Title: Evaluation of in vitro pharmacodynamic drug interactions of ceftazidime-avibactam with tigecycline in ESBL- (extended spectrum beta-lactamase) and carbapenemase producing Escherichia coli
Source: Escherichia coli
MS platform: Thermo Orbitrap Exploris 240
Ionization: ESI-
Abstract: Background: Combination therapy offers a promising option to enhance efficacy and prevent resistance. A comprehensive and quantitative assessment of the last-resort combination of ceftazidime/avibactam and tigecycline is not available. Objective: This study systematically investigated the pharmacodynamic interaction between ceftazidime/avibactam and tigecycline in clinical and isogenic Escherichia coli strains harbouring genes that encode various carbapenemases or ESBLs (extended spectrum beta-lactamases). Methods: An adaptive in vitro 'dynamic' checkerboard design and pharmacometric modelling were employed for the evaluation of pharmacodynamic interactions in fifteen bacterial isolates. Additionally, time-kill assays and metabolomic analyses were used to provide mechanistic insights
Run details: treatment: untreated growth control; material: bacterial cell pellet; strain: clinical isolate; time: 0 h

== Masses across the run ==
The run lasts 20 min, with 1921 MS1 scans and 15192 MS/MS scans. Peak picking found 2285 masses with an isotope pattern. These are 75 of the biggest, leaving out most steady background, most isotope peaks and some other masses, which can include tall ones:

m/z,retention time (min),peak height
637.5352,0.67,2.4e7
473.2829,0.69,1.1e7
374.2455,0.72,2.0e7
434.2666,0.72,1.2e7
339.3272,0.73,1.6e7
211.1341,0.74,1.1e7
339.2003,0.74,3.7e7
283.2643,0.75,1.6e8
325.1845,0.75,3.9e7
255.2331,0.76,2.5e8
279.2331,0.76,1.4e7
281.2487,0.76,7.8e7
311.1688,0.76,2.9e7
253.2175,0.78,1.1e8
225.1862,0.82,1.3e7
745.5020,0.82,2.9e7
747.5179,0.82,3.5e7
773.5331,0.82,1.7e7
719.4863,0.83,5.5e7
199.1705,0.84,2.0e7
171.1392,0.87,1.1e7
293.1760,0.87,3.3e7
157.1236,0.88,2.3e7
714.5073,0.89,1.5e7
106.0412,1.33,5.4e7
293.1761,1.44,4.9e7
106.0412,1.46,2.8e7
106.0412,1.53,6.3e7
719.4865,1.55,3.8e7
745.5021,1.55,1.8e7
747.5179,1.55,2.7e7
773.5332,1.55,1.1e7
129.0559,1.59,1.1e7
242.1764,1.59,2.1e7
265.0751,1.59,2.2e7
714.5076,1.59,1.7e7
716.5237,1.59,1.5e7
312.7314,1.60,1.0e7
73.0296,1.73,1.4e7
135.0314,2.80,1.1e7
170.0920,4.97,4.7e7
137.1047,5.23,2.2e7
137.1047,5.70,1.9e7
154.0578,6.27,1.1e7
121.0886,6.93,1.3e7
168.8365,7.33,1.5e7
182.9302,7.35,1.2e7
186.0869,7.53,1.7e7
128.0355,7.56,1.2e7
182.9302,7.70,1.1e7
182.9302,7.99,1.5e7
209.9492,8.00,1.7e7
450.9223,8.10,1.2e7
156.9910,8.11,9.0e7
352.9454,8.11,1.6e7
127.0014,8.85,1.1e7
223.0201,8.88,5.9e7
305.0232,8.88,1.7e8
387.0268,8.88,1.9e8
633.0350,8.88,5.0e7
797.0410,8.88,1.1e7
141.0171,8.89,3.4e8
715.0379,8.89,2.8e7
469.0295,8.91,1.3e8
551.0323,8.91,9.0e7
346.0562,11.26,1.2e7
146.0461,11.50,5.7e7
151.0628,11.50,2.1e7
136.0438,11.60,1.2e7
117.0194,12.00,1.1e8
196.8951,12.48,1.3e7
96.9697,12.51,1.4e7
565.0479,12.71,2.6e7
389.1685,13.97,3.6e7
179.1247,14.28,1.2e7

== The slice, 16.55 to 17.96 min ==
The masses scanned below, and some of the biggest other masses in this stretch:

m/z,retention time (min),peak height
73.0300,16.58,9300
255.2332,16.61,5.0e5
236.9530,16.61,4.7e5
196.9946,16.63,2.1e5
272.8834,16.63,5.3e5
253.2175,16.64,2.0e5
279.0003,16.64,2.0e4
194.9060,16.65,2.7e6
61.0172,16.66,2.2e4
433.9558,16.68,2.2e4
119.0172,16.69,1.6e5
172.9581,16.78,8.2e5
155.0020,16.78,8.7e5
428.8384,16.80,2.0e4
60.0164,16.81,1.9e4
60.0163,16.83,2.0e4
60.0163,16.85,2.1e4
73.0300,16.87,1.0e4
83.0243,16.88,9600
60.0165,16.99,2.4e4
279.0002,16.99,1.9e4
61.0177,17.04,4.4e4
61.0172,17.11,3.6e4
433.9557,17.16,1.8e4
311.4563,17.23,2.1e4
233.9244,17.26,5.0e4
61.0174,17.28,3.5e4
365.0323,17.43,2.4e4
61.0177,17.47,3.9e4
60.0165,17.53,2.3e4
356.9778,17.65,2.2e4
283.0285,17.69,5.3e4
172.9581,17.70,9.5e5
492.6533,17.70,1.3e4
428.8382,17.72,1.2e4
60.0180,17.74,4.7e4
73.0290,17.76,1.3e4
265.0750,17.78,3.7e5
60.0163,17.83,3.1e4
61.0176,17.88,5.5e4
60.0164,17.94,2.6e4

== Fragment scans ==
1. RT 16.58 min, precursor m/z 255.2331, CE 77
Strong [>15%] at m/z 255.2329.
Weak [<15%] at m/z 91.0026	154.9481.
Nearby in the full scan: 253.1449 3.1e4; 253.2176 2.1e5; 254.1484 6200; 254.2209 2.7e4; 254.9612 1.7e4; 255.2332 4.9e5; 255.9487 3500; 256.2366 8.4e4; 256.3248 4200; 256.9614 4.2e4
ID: Ion formula C16H31O2-; adduct and structure open. A better scan would help confirm this.

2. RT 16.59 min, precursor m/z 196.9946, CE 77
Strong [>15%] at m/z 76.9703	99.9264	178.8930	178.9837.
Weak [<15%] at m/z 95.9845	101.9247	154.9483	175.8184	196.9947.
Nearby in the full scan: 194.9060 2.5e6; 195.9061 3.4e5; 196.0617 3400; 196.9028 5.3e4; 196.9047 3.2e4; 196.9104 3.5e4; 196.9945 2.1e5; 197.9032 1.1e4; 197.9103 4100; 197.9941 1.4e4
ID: Likely inorganic or metal-containing ion.

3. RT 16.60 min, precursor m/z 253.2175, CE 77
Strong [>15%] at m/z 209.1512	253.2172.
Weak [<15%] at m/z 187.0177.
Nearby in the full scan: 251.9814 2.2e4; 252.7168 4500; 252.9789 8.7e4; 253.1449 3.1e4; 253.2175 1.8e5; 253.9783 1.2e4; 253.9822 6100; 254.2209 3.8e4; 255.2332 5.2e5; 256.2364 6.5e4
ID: Ion formula C16H29O2-; adduct and structure open. A better scan would help confirm this.

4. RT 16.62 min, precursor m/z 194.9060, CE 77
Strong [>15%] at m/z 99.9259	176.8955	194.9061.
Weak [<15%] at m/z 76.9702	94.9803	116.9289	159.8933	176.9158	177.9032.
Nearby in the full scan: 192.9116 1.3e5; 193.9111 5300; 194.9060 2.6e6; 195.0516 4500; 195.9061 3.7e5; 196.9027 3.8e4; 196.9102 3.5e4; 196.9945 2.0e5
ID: Likely inorganic or metal-containing ion.

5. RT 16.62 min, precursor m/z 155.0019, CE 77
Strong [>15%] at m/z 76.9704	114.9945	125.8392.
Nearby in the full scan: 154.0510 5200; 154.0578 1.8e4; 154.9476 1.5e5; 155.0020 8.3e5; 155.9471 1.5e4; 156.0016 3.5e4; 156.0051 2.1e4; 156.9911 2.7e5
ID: Ion formula probably C3H7O5S-.
Chance of each structure for C3H8O5S [M-H]-: methyl 2,2-dihydroxyethanesulfonate, COS(=O)(=O)CC(O)O: 0.14; other: 0.86
Annotated peaks: 76.9704: CHO2S- loss of C2H6O3

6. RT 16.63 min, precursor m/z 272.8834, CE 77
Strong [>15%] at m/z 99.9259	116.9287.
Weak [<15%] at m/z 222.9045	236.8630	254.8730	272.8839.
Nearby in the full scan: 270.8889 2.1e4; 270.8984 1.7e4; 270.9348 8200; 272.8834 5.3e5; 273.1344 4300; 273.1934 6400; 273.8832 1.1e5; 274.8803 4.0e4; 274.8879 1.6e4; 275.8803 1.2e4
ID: Likely inorganic or metal-containing ion. A better scan would help confirm this.

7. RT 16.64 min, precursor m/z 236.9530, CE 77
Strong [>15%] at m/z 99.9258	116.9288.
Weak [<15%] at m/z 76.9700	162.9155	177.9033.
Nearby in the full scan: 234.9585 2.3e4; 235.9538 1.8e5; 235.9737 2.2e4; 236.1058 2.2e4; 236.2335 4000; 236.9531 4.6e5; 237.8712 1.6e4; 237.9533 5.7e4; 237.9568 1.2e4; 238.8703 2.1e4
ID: Likely metal adduct ion.

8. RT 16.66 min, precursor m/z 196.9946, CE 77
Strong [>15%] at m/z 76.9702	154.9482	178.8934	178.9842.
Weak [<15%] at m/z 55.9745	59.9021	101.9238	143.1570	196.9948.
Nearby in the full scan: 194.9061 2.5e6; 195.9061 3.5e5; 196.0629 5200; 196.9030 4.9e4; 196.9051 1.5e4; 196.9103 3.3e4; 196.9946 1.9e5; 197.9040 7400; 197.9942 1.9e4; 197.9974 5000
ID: Likely inorganic or metal-containing ion.

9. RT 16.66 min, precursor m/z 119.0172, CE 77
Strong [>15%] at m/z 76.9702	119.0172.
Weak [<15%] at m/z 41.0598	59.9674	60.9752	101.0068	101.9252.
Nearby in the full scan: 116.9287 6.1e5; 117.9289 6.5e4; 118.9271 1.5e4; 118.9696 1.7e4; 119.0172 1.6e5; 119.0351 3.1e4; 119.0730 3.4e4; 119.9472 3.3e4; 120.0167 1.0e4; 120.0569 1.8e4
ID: Ion formula probably C4H7O2S-. Likely class: Sulfonyls.
Annotated peaks: 60.9752: CHOS- loss of C3H6O; 76.9702: CHO2S- loss of C3H6; 101.0068: C4H5OS- loss of H2O; 119.0172: precursor

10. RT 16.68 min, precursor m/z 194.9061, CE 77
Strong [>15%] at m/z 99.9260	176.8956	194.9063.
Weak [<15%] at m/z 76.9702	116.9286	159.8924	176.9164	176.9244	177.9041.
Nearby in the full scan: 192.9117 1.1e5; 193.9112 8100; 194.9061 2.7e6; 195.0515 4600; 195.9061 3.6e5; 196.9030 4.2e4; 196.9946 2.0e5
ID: Likely inorganic or metal-containing ion.

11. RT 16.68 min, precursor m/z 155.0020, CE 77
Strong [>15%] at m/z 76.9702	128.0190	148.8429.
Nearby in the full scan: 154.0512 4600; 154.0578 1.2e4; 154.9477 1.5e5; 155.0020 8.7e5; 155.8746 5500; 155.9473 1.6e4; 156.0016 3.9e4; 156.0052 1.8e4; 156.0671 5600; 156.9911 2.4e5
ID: Ion formula probably C3H7O5S-.
Chance of each structure for C3H8O5S [M-H]-: methyl 2,2-dihydroxyethanesulfonate, COS(=O)(=O)CC(O)O: 0.14; other: 0.86
Annotated peaks: 76.9702: CHO2S- loss of C2H6O3

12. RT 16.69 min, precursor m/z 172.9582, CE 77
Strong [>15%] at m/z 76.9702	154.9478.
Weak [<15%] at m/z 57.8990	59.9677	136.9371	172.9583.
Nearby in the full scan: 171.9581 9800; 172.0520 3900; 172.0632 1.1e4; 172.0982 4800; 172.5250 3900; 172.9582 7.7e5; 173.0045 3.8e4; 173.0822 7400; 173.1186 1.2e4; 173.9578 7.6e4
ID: Ion formula probably C2H5O5S2-. Another ion of the same compound would help confirm this.
Annotated peaks: 76.9702: CHO2S- loss of CH4O3S; 136.9371: C2HO3S2- loss of 2 H2O; 154.9478: C2H3O4S2- loss of H2O; 172.9583: precursor

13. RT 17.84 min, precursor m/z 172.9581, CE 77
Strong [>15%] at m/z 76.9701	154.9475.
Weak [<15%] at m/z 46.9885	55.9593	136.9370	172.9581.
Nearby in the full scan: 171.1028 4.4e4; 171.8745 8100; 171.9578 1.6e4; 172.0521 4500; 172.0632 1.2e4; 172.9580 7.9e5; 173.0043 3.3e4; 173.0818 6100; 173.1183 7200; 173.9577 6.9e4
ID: Ion formula probably C2H5O5S2-. A better scan would help confirm this.
Annotated peaks: 76.9701: CHO2S- loss of CH4O3S; 154.9475: C2H3O4S2- loss of H2O; 172.9581: precursor

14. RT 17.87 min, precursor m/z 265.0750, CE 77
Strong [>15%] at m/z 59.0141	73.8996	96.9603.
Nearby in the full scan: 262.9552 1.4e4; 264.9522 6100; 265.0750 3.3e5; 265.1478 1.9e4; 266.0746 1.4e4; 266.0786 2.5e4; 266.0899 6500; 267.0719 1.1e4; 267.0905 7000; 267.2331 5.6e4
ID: Ion formula probably C10H17O6S-.
Annotated peaks: 59.0141: C2H3O2-; 96.9603: HO4S-

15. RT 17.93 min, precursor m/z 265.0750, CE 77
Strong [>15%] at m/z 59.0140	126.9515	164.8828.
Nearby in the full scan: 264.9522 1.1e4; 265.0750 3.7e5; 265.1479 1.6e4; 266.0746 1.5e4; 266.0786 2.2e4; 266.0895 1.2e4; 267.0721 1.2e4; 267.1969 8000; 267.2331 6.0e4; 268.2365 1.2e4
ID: Ion C10H17O6S-, likely [M-H]- of C10H18O6S; structure open. A better scan would help confirm this.
Annotated peaks: 59.0140: C2H3O2-

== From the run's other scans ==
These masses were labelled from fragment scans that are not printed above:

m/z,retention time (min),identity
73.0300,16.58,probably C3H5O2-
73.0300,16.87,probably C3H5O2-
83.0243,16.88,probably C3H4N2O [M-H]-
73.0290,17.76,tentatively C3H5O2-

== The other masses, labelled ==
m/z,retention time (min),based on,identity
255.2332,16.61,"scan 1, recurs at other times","probably C16H31O2- (perhaps background, or a peak's tail)"
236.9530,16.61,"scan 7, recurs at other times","probably a metal adduct ion (perhaps background, or a peak's tail)"
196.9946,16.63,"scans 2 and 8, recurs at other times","probably an inorganic or metal-containing ion (perhaps background, or a peak's tail)"
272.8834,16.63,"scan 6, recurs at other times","probably an inorganic or metal-containing ion (perhaps background, or a peak's tail)"
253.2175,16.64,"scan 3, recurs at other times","probably C16H29O2- (perhaps background, or a peak's tail)"
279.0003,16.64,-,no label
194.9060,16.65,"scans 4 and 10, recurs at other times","probably an inorganic or metal-containing ion (perhaps background, or a peak's tail)"
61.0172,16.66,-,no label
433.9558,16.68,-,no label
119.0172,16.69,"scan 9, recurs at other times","tentatively C4H7O2S- (perhaps background, or a peak's tail)"
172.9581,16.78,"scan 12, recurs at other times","tentatively C2H5O5S2- (perhaps background, or a peak's tail)"
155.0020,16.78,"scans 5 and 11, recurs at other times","tentatively C3H7O5S- (perhaps background, or a peak's tail)"
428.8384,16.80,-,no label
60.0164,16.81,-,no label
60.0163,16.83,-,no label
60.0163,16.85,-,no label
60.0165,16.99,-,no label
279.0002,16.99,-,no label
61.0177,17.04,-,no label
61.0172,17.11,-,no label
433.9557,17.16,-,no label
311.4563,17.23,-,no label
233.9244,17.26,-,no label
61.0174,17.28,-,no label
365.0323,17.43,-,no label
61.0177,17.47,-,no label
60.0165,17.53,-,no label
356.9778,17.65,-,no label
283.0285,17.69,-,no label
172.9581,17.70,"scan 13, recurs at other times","tentatively C2H5O5S2- (perhaps background, or a peak's tail)"
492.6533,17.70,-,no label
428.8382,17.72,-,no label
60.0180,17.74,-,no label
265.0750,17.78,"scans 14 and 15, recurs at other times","probably C10H18O6S [M-H]- (perhaps background, or a peak's tail)"
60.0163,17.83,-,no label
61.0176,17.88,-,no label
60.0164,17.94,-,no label